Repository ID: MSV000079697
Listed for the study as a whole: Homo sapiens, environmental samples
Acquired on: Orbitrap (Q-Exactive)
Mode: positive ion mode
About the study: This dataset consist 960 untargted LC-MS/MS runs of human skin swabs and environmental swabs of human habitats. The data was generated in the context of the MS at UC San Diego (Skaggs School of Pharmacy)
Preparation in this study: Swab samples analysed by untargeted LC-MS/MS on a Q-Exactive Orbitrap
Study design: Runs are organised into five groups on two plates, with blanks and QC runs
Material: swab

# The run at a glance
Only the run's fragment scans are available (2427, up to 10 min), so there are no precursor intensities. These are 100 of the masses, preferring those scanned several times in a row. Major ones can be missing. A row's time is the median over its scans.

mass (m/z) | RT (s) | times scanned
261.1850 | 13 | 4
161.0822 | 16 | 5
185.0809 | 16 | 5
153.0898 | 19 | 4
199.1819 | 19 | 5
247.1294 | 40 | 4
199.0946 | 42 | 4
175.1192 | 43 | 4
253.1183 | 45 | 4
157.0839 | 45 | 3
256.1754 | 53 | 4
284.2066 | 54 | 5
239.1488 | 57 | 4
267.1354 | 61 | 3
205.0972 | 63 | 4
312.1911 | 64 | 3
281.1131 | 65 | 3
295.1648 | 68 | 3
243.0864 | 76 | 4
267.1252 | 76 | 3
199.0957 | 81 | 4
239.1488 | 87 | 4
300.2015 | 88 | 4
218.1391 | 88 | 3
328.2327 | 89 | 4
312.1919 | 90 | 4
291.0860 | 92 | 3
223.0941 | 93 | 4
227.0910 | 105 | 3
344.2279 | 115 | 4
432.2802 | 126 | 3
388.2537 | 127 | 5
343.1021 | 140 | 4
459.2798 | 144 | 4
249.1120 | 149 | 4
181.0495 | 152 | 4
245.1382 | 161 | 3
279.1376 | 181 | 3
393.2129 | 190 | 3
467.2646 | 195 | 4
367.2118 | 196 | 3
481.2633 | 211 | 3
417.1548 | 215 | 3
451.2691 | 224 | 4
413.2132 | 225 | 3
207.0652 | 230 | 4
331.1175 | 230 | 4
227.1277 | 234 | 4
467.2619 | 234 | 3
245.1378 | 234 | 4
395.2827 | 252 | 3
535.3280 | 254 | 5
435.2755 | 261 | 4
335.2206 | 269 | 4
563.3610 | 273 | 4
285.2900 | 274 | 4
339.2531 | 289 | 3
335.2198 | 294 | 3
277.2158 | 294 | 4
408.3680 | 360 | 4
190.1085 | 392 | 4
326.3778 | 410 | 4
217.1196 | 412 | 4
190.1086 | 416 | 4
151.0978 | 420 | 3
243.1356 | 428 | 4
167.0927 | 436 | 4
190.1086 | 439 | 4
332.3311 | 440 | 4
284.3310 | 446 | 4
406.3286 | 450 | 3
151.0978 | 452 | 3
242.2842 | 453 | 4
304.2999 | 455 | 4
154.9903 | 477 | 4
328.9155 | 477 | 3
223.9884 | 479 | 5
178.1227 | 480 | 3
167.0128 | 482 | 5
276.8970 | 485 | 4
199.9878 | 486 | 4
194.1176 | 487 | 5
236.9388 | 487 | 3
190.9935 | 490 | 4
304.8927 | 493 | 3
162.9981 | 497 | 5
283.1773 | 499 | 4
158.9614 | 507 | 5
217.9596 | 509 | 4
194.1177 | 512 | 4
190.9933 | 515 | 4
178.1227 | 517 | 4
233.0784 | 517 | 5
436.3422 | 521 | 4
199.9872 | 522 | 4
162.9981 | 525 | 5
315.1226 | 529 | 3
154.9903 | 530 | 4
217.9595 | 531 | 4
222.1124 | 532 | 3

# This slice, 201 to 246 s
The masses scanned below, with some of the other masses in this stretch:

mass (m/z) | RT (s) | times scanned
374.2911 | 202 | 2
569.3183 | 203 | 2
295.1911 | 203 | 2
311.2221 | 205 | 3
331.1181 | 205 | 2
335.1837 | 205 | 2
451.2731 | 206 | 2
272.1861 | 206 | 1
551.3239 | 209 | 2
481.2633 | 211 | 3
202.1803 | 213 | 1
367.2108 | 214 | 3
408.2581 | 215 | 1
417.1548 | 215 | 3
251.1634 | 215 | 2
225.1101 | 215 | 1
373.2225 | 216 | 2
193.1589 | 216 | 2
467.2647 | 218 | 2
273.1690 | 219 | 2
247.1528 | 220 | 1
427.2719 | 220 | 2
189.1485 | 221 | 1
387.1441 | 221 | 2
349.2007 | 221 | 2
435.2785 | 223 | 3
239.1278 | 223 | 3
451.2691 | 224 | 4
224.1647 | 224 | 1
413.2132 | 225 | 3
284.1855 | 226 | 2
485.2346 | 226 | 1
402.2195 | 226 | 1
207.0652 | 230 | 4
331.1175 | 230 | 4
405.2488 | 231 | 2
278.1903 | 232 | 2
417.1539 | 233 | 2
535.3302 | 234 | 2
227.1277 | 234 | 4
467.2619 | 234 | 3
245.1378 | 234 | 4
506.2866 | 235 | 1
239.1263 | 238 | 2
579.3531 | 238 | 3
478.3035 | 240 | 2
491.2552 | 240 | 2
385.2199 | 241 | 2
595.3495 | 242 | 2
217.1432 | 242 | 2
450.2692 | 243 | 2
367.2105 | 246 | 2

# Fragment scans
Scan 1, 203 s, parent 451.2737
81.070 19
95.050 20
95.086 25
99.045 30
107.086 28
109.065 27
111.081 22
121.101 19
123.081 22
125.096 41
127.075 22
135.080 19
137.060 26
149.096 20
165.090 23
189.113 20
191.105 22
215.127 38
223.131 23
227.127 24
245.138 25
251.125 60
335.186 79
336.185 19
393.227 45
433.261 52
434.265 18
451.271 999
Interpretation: Low-mass fragments fit 123.081 C8H11O+, 121.101 C9H13+, 111.081 C7H11O+, 109.065 C7H9O+, 107.086 C8H11+, 99.045 C5H7O2+, 95.086 C7H11+, 95.050 C6H7O+, 81.070 C6H9+. Formula: undetermined. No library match.

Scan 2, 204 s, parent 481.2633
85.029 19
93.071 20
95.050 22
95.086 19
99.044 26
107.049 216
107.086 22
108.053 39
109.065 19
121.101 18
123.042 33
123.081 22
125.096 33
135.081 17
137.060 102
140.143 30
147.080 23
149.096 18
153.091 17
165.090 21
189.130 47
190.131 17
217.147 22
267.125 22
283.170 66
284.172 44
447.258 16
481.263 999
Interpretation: Tentatively OCC1OC(OC(CCCCc2ccc(O)cc2)CCc2ccc(O)cc2)C(O)C(O)C1O or a related isomer (C25H34O8, [M+NH4]+). What was isolated is the M+1 isotope of that ion. Estimated probability 0.58.

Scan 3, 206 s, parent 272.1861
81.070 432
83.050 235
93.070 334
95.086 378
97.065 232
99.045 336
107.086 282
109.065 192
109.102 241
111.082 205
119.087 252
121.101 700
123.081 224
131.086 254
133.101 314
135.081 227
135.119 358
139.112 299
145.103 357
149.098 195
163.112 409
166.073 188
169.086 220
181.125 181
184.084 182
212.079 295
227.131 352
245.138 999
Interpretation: Tentative composition C14H26NO4+.

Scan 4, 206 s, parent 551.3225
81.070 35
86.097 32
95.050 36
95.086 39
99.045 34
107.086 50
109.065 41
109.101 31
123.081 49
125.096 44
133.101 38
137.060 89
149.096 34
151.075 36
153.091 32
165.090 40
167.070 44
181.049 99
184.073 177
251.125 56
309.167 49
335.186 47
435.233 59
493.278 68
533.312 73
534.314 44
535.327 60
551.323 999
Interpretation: Neutral losses: H2O to 533.312. Low-mass fragments fit 133.101 C10H13+, 109.101 C8H13+, 109.065 C7H9O+, 107.086 C8H11+, 99.045 C5H7O2+, 95.086 C7H11+, 95.050 C6H7O+, 86.097 C5H12N+, 81.070 C6H9+. Ranked ion formulas (unconfirmed): C31H43N4O5+, score 0.14. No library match.

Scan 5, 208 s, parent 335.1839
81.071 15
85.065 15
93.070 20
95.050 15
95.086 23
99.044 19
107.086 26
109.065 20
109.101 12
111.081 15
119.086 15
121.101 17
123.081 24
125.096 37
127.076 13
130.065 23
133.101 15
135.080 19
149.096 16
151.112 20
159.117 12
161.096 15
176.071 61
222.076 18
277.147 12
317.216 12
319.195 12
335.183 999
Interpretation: C17H28NaO5+; most likely C17H28O5 as [M+Na]+. No structure assigned. A better scan would help confirm this. Estimated probability 0.75.
Annotated peaks: 335.183 precursor; 161.096 C11H13O+; 159.117 C12H15+; 151.112 C10H15O+ (loss of C7H13NaO4); 149.096 C10H13O+ (loss of C7H15NaO4); 135.080 C9H11O+; 133.101 C10H13+; 127.076 C7H11O2+; 125.096 C8H13O+; 123.081 C8H11O+; 121.101 C9H13+; 119.086 C9H11+; 111.081 C7H11O+; 109.101 C8H13+; 109.065 C7H9O+; 107.086 C8H11+; 99.044 C5H7O2+; 95.086 C7H11+; 95.050 C6H7O+; 93.070 C7H9+; 85.065 C5H9O+; 81.071 C6H9+

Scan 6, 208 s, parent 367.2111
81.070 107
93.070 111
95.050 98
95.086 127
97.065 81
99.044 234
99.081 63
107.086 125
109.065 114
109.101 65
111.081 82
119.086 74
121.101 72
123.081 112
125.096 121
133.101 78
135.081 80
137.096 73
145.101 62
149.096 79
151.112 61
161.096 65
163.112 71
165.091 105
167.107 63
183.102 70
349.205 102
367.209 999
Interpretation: Tentative composition C20H31O6+. Estimated probability 0.67.
Annotated peaks: 367.209 precursor; 183.102 C10H15O3+ (loss of C10H16O3); 167.107 C10H15O2+; 165.091 C10H13O2+; 163.112 C11H15O+; 161.096 C11H13O+; 151.112 C10H15O+; 149.096 C10H13O+; 145.101 C11H13+; 137.096 C9H13O+; 135.081 C9H11O+; 133.101 C10H13+; 125.096 C8H13O+; 123.081 C8H11O+; 121.101 C9H13+; 119.086 C9H11+; 111.081 C7H11O+; 109.101 C8H13+; 109.065 C7H9O+; 107.086 C8H11+; 99.081 C6H11O+; 99.044 C5H7O2+; 97.065 C6H9O+; 95.086 C7H11+; 95.050 C6H7O+; 93.070 C7H9+; 81.070 C6H9+

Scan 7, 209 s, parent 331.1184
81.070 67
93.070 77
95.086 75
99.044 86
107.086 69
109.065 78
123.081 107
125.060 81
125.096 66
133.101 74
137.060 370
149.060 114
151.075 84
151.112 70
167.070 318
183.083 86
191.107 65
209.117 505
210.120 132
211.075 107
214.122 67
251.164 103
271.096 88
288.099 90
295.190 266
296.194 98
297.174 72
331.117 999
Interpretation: Tentative composition C18H19O6+. A better scan would help confirm this. Estimated probability 0.82.
Annotated peaks: 331.117 precursor; 288.099 C16H16O5+•; 271.096 C16H15O4+ (loss of C2H4O2); 211.075 C14H11O2+ (loss of C4H8O4); 191.107 C12H15O2+ (loss of C6H4O4); 167.070 C9H11O3+ (loss of C9H8O3); 151.112 C10H15O+ (loss of C8H4O5); 151.075 C9H11O2+ (loss of C9H8O4); 149.060 C9H9O2+ (loss of C9H10O4); 137.060 C8H9O2+ (loss of C10H10O4); 133.101 C10H13+ (loss of C8H6O6); 125.096 C8H13O+; 125.060 C7H9O2+; 123.081 C8H11O+; 109.065 C7H9O+; 107.086 C8H11+; 99.044 C5H7O2+; 95.086 C7H11+; 93.070 C7H9+; 81.070 C6H9+

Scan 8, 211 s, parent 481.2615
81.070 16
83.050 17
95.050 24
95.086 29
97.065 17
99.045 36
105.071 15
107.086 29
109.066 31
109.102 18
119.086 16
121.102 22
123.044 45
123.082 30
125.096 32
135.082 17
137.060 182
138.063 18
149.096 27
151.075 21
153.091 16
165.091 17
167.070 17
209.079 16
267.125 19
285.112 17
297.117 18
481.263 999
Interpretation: Low-mass fragments fit 121.102 C9H13+, 119.086 C9H11+, 109.102 C8H13+, 107.086 C8H11+, 99.045 C5H7O2+, 97.065 C6H9O+, 95.086 C7H11+, 95.050 C6H7O+, 83.050 C5H7O+, 81.070 C6H9+. Formula: undetermined. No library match.

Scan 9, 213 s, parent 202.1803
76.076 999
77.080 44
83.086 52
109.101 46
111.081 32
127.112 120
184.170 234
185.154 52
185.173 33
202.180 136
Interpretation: C11H24NO2+; most likely C11H23NO2 as [M+H]+. No structure assigned. Estimated probability 0.99.
Annotated peaks: 202.180 precursor; 185.154 C11H21O2+ (loss of NH3); 184.170 C11H22NO+ (loss of H2O); 127.112 C8H15O+ (loss of C3H9NO); 109.101 C8H13+; 83.086 C6H11+ (loss of C5H13NO2); 76.076 C3H10NO+ (loss of C8H14O)
Chance of each structure for C11H23NO2 [M+H]+: N-(2-hydroxypropyl)octanamide, CCCCCCCC(=O)NCC(C)O, p=0.34; something else, p=0.66

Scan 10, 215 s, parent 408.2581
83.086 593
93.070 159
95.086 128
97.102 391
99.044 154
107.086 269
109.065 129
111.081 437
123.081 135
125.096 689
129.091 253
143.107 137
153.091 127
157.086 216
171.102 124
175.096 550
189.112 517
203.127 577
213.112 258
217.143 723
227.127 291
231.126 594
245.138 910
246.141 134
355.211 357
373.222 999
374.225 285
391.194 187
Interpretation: C19H38NO8+; most likely C19H34O8 as [M+NH4]+. No structure assigned. Estimated probability 0.99.
Annotated peaks: 373.222 C19H33O7+ (loss of H2O + NH3); 355.211 C19H31O6+ (loss of 2 H2O + NH3); 245.138 C12H21O5+ (loss of C7H17NO3); 217.143 C11H21O4+ (loss of C8H17NO4); 213.112 C11H17O4+; 203.127 C10H19O4+; 189.112 C9H17O4+; 175.096 C8H15O4+; 171.102 C9H15O3+; 157.086 C8H13O3+; 153.091 C9H13O2+; 143.107 C8H15O2+; 129.091 C7H13O2+; 125.096 C8H13O+; 123.081 C8H11O+; 111.081 C7H11O+; 109.065 C7H9O+; 107.086 C8H11+; 99.044 C5H7O2+; 97.102 C7H13+; 95.086 C7H11+; 93.070 C7H9+; 83.086 C6H11+

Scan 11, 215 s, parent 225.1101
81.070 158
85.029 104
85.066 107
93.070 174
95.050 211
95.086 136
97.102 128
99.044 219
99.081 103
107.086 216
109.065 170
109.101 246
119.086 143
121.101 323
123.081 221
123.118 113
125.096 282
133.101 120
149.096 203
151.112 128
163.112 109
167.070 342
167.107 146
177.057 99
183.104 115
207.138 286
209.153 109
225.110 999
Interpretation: Tentative composition C10H18NaO4+. Estimated probability 0.59.
Annotated peaks: 225.110 precursor; 167.107 C10H15O2+; 151.112 C10H15O+; 149.096 C10H13O+; 133.101 C10H13+; 125.096 C8H13O+ (loss of C2H5NaO3); 123.081 C8H11O+; 121.101 C9H13+; 119.086 C9H11+; 109.101 C8H13+ (loss of C2H5NaO4); 109.065 C7H9O+; 107.086 C8H11+; 99.081 C6H11O+ (loss of C4H7NaO3); 99.044 C5H7O2+ (loss of C5H11NaO2); 97.102 C7H13+ (loss of C3H5NaO4); 95.086 C7H11+ (loss of C3H7NaO4); 95.050 C6H7O+; 93.070 C7H9+; 85.029 C4H5O2+ (loss of C6H13NaO2); 81.070 C6H9+ (loss of C4H9NaO4)

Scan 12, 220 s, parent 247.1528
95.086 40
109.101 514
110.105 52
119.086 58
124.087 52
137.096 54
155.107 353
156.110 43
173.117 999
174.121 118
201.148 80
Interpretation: C12H23O5+; most likely C12H22O5 as [M+H]+. No structure assigned. Estimated probability 0.94.
Annotated peaks: 201.148 C11H21O3+ (loss of CH2O2); 173.117 C9H17O3+ (loss of C3H6O2); 155.107 C9H15O2+ (loss of C3H8O3); 137.096 C9H13O+; 119.086 C9H11+; 109.101 C8H13+ (loss of C4H10O5); 95.086 C7H11+ (loss of C5H12O5)

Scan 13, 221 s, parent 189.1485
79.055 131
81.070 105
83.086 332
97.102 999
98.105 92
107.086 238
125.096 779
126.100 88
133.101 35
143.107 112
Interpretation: C10H21O3+; most likely C10H20O3 as [M+H]+. No structure assigned. Estimated probability 0.99. Likely class: Fatty Acyls.
Annotated peaks: 143.107 C8H15O2+ (loss of C2H6O); 125.096 C8H13O+; 107.086 C8H11+; 97.102 C7H13+ (loss of C3H8O3); 83.086 C6H11+ (loss of C4H10O3); 81.070 C6H9+; 79.055 C6H7+

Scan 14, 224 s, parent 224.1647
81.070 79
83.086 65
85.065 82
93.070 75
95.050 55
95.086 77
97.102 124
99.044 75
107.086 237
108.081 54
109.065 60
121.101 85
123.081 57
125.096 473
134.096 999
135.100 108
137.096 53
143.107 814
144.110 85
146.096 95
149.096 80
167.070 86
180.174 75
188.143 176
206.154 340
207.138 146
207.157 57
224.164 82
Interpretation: The ion is C13H22NO2+. Estimated probability 1.00.
Annotated peaks: 224.164 precursor; 207.138 C13H19O2+ (loss of NH3); 206.154 C13H20NO+ (loss of H2O); 188.143 C13H18N+ (loss of 2 H2O); 180.174 C12H22N+ (loss of CO2); 149.096 C10H13O+ (loss of C3H9NO); 146.096 C10H12N+; 143.107 C8H15O2+ (loss of C5H7N); 137.096 C9H13O+ (loss of C4H9NO); 134.096 C9H12N+ (loss of C4H10O2); 125.096 C8H13O+ (loss of C5H9NO); 123.081 C8H11O+ (loss of C5H11NO); 121.101 C9H13+ (loss of C4H9NO2); 109.065 C7H9O+ (loss of C6H13NO); 108.081 C7H10N+ (loss of C6H12O2); 107.086 C8H11+ (loss of C5H11NO2); 99.044 C5H7O2+ (loss of C8H15N); 97.102 C7H13+ (loss of C6H9NO2); 95.086 C7H11+ (loss of C6H11NO2); 95.050 C6H7O+ (loss of C7H15NO); 93.070 C7H9+ (loss of C6H13NO2); 85.065 C5H9O+ (loss of C8H13NO); 83.086 C6H11+ (loss of C7H11NO2); 81.070 C6H9+ (loss of C7H13NO2)

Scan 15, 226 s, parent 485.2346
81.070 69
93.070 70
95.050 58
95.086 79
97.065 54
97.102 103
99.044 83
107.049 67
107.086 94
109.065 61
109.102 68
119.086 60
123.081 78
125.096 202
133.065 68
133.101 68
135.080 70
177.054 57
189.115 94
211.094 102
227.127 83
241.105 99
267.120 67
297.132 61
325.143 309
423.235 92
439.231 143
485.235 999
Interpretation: Tentative composition C22H38NaO10+. Another ion of the same compound would help confirm this. Estimated probability 0.66.
Annotated peaks: 485.235 precursor; 439.231 C21H36NaO8+ (loss of CH2O2); 423.235 C21H36NaO7+ (loss of CH2O3); 297.132 C13H22NaO6+ (loss of C9H16O4); 267.120 C12H20NaO5+; 241.105 C10H18NaO5+; 227.127 C12H19O4+; 211.094 C9H16NaO4+; 177.054 C10H9O3+; 135.080 C9H11O+; 133.101 C10H13+; 133.065 C9H9O+; 125.096 C8H13O+; 123.081 C8H11O+; 119.086 C9H11+; 109.102 C8H13+; 109.065 C7H9O+; 107.086 C8H11+; 107.049 C7H7O+; 99.044 C5H7O2+; 97.102 C7H13+; 97.065 C6H9O+; 95.086 C7H11+; 95.050 C6H7O+; 93.070 C7H9+; 81.070 C6H9+

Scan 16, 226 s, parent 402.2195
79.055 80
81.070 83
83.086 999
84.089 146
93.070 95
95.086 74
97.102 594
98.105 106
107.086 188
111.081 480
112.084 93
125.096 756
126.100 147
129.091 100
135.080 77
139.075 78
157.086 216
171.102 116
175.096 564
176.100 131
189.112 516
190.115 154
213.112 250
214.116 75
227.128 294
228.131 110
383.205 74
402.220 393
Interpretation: Low-mass fragments fit 111.081 C7H11O+, 107.086 C8H11+, 97.102 C7H13+, 95.086 C7H11+, 93.070 C7H9+, 83.086 C6H11+, 81.070 C6H9+, 79.055 C6H7+. Formula: undetermined. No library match.

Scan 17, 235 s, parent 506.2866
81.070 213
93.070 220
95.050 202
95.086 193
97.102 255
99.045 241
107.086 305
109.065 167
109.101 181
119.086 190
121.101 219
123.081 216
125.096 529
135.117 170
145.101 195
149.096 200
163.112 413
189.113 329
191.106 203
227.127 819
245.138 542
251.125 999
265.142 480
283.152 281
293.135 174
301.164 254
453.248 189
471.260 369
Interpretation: Low-mass fragments fit 145.101 C11H13+, 135.117 C10H15+, 121.101 C9H13+, 119.086 C9H11+, 109.101 C8H13+, 109.065 C7H9O+, 107.086 C8H11+, 99.045 C5H7O2+, 97.102 C7H13+, 95.086 C7H11+, 95.050 C6H7O+, 93.070 C7H9+, 81.070 C6H9+. Formula: undetermined. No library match.

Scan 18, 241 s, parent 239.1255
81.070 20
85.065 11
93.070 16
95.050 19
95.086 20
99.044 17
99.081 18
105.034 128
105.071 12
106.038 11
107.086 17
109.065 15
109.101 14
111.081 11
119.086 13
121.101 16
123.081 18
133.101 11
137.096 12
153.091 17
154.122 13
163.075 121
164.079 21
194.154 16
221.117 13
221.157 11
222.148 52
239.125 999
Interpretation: C11H20NaO4+; most likely C11H20O4 as [M+Na]+. No structure assigned. Another ion of the same compound would help confirm this. Estimated probability 0.92.
Annotated peaks: 239.125 precursor; 153.091 C9H13O2+; 137.096 C9H13O+; 133.101 C10H13+; 123.081 C8H11O+; 121.101 C9H13+; 119.086 C9H11+; 111.081 C7H11O+ (loss of C4H9NaO3); 109.101 C8H13+ (loss of C3H7NaO4); 109.065 C7H9O+; 107.086 C8H11+; 105.034 C7H5O+; 99.081 C6H11O+ (loss of C5H9NaO3); 99.044 C5H7O2+ (loss of C6H13NaO2); 95.086 C7H11+ (loss of C4H9NaO4); 95.050 C6H7O+; 93.070 C7H9+; 85.065 C5H9O+ (loss of C6H11NaO3); 81.070 C6H9+ (loss of C5H11NaO4)

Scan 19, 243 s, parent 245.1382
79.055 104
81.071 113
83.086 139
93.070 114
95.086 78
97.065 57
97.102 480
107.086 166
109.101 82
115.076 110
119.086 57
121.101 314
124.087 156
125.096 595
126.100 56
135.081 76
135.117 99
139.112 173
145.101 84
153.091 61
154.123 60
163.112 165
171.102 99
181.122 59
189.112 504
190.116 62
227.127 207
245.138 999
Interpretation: The ion is C12H21O5+. Another ion of the same compound would help confirm this. Estimated probability 0.97.
Annotated peaks: 245.138 precursor; 227.127 C12H19O4+ (loss of H2O); 189.112 C9H17O4+ (loss of C3H4O); 181.122 C11H17O2+ (loss of CH2O2 + H2O); 171.102 C9H15O3+ (loss of C3H6O2); 163.112 C11H15O+; 153.091 C9H13O2+ (loss of C3H8O3); 145.101 C11H13+; 139.112 C9H15O+ (loss of C3H6O4); 135.117 C10H15+ (loss of C2H6O5); 135.081 C9H11O+; 125.096 C8H13O+ (loss of C4H8O4); 121.101 C9H13+ (loss of C3H8O5); 119.086 C9H11+; 115.076 C6H11O2+ (loss of C6H10O3); 109.101 C8H13+ (loss of C4H8O5); 107.086 C8H11+ (loss of C4H10O5); 97.102 C7H13+ (loss of C5H8O5); 97.065 C6H9O+ (loss of C6H12O4); 95.086 C7H11+ (loss of C5H10O5); 93.070 C7H9+ (loss of C5H12O5); 83.086 C6H11+ (loss of C6H10O5); 81.071 C6H9+ (loss of C6H12O5); 79.055 C6H7+ (loss of C6H14O5)

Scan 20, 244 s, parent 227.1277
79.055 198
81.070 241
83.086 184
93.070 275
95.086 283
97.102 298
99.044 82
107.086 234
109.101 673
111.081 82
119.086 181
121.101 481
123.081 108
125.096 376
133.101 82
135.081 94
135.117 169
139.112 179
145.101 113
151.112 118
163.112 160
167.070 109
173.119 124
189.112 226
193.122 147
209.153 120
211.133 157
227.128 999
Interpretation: The ion is C12H19O4+. Possibly formed in the source. Estimated probability 0.99.
Annotated peaks: 227.128 precursor; 189.112 C9H17O4+ (loss of C3H2); 167.070 C9H11O3+ (loss of C3H8O); 163.112 C11H15O+ (loss of CH2O2 + H2O); 151.112 C10H15O+ (loss of C2H4O3); 145.101 C11H13+; 139.112 C9H15O+ (loss of C3H4O3); 135.117 C10H15+ (loss of C2H4O4); 135.081 C9H11O+ (loss of C3H8O3); 133.101 C10H13+ (loss of C2H6O4); 125.096 C8H13O+ (loss of C4H6O3); 123.081 C8H11O+ (loss of C4H8O3); 121.101 C9H13+ (loss of C3H6O4); 119.086 C9H11+ (loss of C3H8O4); 111.081 C7H11O+ (loss of C5H8O3); 109.101 C8H13+ (loss of C4H6O4); 107.086 C8H11+ (loss of C4H8O4); 99.044 C5H7O2+ (loss of C7H12O2); 97.102 C7H13+ (loss of C5H6O4); 95.086 C7H11+ (loss of C5H8O4); 93.070 C7H9+ (loss of C5H10O4); 83.086 C6H11+ (loss of C6H8O4); 81.070 C6H9+ (loss of C6H10O4); 79.055 C6H7+ (loss of C6H12O4)

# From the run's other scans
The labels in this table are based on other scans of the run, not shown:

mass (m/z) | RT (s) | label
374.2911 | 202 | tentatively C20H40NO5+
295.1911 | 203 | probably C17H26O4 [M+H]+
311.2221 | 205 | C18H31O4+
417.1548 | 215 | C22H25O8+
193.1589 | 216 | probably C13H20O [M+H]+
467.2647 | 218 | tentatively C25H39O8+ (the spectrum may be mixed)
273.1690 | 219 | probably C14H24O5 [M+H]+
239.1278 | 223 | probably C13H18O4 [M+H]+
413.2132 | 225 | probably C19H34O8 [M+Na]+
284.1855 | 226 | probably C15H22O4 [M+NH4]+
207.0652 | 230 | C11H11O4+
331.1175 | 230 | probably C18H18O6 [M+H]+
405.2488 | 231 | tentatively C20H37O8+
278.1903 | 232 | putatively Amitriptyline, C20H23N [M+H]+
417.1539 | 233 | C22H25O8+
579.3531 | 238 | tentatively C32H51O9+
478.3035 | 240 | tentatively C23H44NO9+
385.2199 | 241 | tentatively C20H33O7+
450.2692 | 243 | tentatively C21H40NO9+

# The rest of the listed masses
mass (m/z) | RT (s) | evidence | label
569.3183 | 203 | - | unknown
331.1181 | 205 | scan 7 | tentatively C18H19O6+
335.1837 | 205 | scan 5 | probably C17H28O5 [M+Na]+
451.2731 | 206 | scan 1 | unknown
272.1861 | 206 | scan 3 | tentatively C14H26NO4+
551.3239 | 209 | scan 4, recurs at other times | unknown (perhaps background, or a peak's tail)
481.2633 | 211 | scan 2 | perhaps an isotope peak of C25H38NO8+
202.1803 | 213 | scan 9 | probably C11H23NO2 [M+H]+
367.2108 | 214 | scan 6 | tentatively C20H31O6+
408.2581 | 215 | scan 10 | probably C19H34O8 [M+NH4]+
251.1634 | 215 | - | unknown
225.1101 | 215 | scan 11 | tentatively C10H18NaO4+
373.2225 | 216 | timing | probably [M+H-H2O]+ of the molecule that gives 408.2581 (C19H34O8)
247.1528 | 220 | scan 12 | probably C12H22O5 [M+H]+
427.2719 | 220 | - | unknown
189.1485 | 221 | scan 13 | probably C10H20O3 [M+H]+
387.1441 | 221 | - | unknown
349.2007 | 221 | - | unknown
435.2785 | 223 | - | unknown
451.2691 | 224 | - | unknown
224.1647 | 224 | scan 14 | C13H22NO2+
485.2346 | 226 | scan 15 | tentatively C22H38NaO10+
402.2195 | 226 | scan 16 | unknown
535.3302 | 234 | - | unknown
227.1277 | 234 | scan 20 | C12H19O4+
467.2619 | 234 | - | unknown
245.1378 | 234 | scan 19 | probably C12H21O5+
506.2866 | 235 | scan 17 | unknown
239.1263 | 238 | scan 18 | probably C11H20O4 [M+Na]+
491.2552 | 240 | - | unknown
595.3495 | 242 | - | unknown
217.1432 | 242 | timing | probably [M+H]+ of the molecule that gives 239.1263 (C11H20O4)
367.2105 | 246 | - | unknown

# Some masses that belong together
- At 215 s, 2 masses probably come from one molecule, C19H34O8: 408.2581 [M+NH4]+ and 373.2225 [M+H-H2O]+.
- At 238 s, 2 masses probably come from one molecule, C11H20O4: 239.1263 [M+Na]+ and 217.1432 [M+H]+.